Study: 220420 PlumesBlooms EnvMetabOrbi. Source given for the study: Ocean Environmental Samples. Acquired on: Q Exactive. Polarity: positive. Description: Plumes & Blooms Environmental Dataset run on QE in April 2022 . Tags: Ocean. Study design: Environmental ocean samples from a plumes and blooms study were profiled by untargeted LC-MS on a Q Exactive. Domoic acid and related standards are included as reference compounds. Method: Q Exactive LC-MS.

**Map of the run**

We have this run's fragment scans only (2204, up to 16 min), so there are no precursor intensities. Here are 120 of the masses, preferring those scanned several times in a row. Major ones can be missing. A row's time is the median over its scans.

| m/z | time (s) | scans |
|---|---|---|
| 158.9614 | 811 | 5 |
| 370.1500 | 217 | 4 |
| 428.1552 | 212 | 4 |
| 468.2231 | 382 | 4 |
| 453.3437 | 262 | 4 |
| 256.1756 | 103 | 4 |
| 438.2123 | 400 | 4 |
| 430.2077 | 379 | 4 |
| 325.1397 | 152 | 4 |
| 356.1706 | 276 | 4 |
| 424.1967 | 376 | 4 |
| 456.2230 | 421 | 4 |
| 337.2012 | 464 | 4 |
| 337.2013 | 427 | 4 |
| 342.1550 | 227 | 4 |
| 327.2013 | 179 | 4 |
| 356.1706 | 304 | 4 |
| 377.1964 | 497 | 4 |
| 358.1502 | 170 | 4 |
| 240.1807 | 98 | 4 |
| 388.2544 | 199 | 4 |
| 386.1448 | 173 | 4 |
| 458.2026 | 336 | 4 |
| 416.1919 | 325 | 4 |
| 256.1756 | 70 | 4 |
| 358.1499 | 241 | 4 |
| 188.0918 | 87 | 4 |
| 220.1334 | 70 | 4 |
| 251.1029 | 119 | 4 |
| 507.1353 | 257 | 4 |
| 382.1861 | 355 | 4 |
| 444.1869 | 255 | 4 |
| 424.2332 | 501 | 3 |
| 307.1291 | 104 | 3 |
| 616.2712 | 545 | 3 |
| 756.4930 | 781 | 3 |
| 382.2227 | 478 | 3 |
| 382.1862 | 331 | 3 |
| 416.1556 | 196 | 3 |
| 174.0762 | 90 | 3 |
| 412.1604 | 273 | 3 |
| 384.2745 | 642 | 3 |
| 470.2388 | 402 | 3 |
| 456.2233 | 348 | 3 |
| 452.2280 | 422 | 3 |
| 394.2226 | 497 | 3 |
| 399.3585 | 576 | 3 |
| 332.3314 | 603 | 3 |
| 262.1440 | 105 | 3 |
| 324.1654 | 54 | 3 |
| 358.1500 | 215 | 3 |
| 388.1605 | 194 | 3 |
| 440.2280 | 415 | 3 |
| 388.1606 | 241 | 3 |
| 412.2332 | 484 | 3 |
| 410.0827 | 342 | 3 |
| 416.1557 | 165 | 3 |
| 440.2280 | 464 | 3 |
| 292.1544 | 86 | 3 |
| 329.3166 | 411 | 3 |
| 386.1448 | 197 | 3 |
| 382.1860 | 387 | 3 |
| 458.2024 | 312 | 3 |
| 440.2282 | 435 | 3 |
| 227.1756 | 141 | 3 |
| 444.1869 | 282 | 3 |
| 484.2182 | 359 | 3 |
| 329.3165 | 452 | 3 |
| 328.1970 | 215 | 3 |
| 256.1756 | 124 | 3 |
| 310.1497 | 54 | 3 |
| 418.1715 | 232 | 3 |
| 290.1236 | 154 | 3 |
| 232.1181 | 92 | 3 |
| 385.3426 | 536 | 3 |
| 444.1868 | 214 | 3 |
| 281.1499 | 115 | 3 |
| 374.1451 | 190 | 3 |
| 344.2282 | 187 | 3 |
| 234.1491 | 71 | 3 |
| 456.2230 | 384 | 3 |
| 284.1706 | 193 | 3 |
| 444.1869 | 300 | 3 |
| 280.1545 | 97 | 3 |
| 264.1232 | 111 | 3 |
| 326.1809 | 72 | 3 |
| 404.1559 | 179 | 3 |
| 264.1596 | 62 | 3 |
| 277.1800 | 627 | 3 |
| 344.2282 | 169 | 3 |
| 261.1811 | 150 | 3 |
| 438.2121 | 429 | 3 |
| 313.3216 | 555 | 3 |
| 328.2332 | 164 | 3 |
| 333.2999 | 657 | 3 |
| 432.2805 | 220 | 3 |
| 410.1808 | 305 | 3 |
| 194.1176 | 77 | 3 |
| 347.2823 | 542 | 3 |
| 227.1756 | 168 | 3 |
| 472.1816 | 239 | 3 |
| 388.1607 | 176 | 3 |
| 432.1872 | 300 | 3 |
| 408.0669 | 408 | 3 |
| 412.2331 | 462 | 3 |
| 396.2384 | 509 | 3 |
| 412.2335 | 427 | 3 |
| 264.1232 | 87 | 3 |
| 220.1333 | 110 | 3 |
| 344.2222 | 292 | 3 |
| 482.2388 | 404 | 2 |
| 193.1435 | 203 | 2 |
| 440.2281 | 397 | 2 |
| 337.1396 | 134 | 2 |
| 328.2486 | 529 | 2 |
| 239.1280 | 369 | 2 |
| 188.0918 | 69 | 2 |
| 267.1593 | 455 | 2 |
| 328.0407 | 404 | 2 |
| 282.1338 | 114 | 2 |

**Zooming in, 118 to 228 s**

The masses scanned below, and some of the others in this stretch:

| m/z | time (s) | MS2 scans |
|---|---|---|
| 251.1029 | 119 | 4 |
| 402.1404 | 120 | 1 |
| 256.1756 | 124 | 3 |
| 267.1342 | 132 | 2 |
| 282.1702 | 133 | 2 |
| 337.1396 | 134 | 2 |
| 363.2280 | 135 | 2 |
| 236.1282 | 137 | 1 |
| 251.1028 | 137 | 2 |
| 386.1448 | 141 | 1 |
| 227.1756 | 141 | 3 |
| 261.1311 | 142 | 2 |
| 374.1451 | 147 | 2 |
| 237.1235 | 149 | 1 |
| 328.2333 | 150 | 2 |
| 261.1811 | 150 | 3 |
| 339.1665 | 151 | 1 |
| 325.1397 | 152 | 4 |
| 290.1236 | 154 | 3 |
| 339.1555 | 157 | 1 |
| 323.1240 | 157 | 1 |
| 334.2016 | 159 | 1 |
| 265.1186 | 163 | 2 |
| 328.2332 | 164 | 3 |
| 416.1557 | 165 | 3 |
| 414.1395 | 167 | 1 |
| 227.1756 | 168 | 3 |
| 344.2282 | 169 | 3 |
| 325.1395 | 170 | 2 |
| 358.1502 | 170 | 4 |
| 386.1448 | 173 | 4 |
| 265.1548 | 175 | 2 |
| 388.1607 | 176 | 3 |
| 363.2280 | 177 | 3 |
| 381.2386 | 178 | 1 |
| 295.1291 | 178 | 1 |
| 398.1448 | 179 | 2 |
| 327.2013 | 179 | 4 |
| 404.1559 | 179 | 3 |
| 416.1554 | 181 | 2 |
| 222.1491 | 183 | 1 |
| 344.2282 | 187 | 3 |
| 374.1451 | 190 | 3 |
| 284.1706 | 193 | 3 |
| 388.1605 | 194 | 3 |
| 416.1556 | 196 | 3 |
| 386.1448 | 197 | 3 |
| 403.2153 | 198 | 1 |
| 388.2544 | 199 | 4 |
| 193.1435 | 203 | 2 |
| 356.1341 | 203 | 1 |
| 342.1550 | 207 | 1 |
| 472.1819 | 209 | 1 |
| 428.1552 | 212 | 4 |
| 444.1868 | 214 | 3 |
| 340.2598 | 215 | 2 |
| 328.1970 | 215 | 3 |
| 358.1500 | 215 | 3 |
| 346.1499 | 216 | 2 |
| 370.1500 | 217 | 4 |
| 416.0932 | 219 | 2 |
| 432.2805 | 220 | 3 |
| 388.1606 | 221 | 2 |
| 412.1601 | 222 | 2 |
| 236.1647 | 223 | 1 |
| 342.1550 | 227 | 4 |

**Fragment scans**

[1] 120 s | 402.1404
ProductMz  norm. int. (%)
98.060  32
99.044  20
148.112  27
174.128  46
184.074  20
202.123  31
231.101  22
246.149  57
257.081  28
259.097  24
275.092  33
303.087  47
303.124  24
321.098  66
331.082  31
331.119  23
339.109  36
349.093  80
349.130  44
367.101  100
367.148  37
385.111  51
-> Best ion formula, uncertain: C17H24NO10+. This scan alone may not settle the call. (p = 0.71)

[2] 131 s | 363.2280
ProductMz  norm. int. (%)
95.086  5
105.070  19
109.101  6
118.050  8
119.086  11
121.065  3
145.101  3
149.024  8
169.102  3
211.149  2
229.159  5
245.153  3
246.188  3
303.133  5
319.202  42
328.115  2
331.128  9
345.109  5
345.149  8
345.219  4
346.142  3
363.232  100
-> Small ions: 119.086 C9H11+, 118.050 C4H8NO3+, 109.101 C8H13+, 105.070 C8H9+, 95.086 C7H11+. Ranked ion formulas (unconfirmed): C20H31N2O4+, score 0.89. If right, neutral C20H30N2O4, [M+H]+.

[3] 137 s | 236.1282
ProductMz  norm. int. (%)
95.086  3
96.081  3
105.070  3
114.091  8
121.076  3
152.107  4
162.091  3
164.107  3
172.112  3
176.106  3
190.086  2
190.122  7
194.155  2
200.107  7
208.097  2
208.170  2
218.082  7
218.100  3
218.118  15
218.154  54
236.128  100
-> Losses from the precursor: H2O to 218.118, 2 H2O to 200.107, CH2O2 to 190.122. The ion is C13H18NO3+.

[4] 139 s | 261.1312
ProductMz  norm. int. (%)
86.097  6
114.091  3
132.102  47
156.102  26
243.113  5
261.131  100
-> Small ions: 156.102 C8H14NO2+, 132.102 C6H14NO2+, 114.091 C6H12NO+, 86.097 C5H12N+.

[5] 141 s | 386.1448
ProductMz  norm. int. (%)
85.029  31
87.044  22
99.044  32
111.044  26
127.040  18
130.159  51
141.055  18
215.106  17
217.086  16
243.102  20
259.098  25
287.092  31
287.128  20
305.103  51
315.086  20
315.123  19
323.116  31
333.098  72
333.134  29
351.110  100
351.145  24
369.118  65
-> Losses from the precursor: NH3 to 369.118. Likely formula C17H20O9 ([M+NH4]+, ion C17H24NO9+). (p = 0.95)

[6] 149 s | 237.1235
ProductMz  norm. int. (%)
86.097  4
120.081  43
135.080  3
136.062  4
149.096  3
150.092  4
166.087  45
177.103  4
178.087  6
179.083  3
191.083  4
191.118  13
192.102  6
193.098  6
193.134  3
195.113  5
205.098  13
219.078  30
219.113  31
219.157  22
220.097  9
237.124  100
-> Losses from the precursor: NH3 to 220.097, H2O to 219.113, CH4O to 205.098, CH2O2 to 191.118. Tentatively Ala-phe, CC(N)C(=O)NC(Cc1ccccc1)C(=O)O or a related isomer (C12H16N2O3, [M+H]+). (p = 0.54)

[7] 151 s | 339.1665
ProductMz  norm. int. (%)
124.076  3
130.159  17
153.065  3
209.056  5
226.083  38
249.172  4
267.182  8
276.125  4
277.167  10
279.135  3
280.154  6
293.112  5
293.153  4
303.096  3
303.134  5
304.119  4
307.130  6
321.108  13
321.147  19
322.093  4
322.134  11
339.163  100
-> Small ions: 130.159 C8H20N+, 124.076 C7H10NO+.

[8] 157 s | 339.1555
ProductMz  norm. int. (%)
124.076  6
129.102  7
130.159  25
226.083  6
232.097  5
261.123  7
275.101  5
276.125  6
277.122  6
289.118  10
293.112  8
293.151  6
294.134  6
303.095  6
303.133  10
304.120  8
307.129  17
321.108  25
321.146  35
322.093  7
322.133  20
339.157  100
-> Losses from the precursor: H2O to 321.146, CH4O to 307.129, CH3NO to 294.134, CH2O2 to 293.151. Small ions: 130.159 C8H20N+, 129.102 C6H13N2O+, 124.076 C7H10NO+.

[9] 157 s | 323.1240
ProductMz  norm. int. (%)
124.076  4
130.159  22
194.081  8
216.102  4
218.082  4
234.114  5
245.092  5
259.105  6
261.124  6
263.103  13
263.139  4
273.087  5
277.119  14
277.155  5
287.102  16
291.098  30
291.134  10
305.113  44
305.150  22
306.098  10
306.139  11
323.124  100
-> Losses from the precursor: H2O to 305.113, CH4O to 291.098, 2 H2O to 287.102, CH2O2 to 277.119. Best ion formula, uncertain: C15H19N2O6+. (p = 0.53)

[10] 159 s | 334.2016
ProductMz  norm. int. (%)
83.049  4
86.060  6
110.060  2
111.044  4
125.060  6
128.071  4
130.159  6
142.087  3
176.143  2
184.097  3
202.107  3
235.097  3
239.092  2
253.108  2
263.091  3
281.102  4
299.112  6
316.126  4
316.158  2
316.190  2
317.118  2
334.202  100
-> Best ion formula, uncertain: C19H28NO4+. (p = 0.82)

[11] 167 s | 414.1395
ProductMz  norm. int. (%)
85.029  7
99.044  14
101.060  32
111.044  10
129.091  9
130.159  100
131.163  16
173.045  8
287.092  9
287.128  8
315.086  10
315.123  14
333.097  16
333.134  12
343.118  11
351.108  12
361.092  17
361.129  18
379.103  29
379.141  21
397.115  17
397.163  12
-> Losses from the precursor: H2O + NH3 to 379.103. Likely formula C18H20O10 ([M+NH4]+, ion C18H24NO10+).

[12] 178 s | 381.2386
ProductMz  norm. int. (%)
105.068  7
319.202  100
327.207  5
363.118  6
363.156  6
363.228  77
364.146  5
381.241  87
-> Losses from the precursor: H2O to 363.228. Best ion formula, uncertain: C20H33N2O5+. (p = 0.76)

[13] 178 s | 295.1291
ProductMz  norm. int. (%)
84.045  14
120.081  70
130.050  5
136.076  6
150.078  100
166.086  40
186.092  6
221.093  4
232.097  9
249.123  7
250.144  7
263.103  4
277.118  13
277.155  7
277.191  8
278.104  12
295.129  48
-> Losses from the precursor: NH3 to 278.104, H2O to 277.118, C5H7NO3 to 166.086. [M+H]+ of C14H18N2O5, probably Glutamylphenylalanine, NC(CCC(=O)NC(Cc1ccccc1)C(=O)O)C(=O)O. (p = 0.77).
Structure candidates for C14H18N2O5 [M+H]+, most likely first: Glutamylphenylalanine, NC(CCC(=O)NC(Cc1ccccc1)C(=O)O)C(=O)O 77%; other 23%

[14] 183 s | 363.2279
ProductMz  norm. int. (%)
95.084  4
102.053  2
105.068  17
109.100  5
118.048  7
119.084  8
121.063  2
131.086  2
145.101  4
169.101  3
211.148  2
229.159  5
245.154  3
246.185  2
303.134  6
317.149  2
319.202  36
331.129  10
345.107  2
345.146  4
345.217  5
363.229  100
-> Losses from the precursor: H2O to 345.217. Best ion formula, uncertain: C20H31N2O4+. Another ion of the same compound would help confirm this.

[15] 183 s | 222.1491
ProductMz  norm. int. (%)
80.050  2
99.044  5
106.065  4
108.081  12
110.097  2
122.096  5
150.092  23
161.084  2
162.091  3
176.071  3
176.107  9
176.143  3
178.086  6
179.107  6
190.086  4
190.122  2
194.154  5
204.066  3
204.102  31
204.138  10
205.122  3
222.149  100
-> Losses from the precursor: H2O to 204.138, CO to 194.154, CH2O2 to 176.143, C2H6O to 176.107. The ion is C13H20NO2+. (p = 1.00)

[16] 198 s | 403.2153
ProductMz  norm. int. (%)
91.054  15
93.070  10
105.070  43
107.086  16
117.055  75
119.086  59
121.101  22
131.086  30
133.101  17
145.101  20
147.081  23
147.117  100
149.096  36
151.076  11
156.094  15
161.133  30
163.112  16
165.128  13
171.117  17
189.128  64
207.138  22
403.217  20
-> Small ions: 149.096 C10H13O+, 147.117 C11H15+, 119.086 C9H11+, 117.055 C5H9O3+, 105.070 C8H9+. Ranked ion formulas (unconfirmed): C20H35O6S+, score 0.28.

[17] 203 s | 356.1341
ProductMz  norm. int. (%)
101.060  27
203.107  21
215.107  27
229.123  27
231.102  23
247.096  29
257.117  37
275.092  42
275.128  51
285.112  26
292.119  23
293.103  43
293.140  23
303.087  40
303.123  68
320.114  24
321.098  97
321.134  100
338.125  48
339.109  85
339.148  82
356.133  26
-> Losses from the precursor: H2O to 338.125, H2O + NH3 to 321.098, 2 H2O to 320.114, CH2O2 + H2O to 292.119. The ion is C16H22NO8+. (p = 0.94)

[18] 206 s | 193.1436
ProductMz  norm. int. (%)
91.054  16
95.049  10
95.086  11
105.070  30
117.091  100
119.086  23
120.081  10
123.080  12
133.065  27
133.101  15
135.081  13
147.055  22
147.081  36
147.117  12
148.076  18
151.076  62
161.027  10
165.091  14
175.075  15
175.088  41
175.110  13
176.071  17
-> Small ions: 120.081 C8H10N+, 117.091 C6H13O2+.

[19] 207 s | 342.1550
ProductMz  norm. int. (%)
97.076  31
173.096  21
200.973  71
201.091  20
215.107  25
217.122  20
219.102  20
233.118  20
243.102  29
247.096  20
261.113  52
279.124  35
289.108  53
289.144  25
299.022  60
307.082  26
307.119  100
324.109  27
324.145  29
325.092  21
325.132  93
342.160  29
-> Losses from the precursor: H2O to 324.145. The ion is C16H24NO7+.

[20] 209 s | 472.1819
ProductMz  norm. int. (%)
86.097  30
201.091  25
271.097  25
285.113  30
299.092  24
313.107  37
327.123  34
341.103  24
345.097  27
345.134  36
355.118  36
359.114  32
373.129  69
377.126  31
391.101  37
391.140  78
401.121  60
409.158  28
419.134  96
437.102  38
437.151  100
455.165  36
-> The ion is C21H30NO11+. (p = 1.00)

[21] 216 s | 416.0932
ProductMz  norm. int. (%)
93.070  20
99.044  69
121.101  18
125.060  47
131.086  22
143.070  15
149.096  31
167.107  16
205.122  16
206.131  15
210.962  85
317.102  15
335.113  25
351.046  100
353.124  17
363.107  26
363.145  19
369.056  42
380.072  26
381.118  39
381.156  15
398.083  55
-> Reads as metal adduct ion. (p = 0.50)

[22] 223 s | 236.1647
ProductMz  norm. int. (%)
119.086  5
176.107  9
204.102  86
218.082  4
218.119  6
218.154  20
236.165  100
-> Losses from the precursor: H2O to 218.154. Best ion formula, uncertain: C14H22NO2+.

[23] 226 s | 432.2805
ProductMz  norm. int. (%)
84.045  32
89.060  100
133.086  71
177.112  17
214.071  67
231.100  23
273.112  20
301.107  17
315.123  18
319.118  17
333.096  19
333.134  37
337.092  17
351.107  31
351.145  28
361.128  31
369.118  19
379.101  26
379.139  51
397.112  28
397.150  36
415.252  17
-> The ion is C18H42NO10+. Some main peaks are unassigned, so the spectrum may be mixed.

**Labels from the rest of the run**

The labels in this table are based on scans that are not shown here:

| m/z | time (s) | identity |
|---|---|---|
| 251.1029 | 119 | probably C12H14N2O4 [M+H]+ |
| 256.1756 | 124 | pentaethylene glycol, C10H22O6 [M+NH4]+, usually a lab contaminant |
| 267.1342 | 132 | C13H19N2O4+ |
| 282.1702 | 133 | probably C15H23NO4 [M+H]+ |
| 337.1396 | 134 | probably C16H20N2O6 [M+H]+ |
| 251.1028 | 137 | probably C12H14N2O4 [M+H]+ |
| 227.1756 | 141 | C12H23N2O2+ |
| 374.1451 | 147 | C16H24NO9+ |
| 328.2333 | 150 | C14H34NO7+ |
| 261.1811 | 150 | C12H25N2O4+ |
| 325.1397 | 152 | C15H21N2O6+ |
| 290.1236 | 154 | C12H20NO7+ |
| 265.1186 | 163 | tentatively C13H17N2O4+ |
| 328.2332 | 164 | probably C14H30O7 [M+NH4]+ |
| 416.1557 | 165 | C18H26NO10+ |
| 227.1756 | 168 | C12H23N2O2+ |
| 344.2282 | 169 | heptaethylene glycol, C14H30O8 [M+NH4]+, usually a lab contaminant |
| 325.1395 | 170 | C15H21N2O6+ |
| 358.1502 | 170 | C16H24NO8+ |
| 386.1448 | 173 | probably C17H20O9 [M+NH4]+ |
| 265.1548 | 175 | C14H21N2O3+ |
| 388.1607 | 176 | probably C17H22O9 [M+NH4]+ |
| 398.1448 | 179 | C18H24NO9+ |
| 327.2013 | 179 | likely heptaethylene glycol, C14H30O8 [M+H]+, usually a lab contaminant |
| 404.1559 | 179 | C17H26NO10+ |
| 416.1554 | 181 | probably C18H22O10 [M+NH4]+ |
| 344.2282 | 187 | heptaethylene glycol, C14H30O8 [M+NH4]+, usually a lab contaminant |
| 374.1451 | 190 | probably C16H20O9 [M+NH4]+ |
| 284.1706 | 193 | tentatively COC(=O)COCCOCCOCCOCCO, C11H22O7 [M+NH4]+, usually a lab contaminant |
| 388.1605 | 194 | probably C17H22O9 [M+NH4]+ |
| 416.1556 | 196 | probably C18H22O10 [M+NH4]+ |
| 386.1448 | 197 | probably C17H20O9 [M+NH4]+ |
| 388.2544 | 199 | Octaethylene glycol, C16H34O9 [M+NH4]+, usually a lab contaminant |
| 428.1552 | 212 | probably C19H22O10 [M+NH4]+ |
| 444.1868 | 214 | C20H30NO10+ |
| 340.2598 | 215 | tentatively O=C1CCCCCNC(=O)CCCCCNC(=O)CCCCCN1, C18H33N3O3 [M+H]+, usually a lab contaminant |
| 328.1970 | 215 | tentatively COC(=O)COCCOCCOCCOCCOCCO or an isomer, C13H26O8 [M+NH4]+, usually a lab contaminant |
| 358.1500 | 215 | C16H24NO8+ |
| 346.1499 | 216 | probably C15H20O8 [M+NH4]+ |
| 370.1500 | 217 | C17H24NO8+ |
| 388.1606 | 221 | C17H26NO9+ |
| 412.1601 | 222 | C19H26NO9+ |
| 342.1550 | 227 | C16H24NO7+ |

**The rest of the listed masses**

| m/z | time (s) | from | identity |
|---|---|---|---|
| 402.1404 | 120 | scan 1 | tentatively C17H24NO10+ |
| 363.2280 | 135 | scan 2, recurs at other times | unlabelled (perhaps background, or a peak's tail) |
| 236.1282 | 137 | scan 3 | probably C13H18NO3+ |
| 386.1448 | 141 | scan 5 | probably C17H20O9 [M+NH4]+ |
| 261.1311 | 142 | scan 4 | unlabelled |
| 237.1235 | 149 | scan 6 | tentatively Ala-phe or an isomer, C12H16N2O3 [M+H]+ |
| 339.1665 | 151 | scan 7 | unlabelled |
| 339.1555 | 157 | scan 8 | unlabelled |
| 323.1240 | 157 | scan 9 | tentatively C15H19N2O6+ |
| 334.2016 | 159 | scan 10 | tentatively C19H28NO4+ |
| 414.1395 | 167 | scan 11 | probably C18H20O10 [M+NH4]+ |
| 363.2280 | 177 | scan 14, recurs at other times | tentatively C20H31N2O4+ (perhaps background, or a peak's tail) |
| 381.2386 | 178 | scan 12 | tentatively C20H33N2O5+ |
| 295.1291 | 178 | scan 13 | likely Glutamylphenylalanine, C14H18N2O5 [M+H]+ |
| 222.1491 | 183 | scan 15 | C13H20NO2+ |
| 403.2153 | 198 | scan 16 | unlabelled |
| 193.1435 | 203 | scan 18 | unlabelled |
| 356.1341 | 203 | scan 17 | C16H22NO8+ |
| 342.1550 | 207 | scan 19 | probably C16H24NO7+ |
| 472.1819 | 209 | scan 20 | C21H30NO11+ |
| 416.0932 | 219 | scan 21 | probably a metal adduct ion |
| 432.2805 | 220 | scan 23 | probably C18H42NO10+ (the spectrum may be mixed) |
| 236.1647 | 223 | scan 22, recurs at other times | tentatively C14H22NO2+ (perhaps background, or a peak's tail) |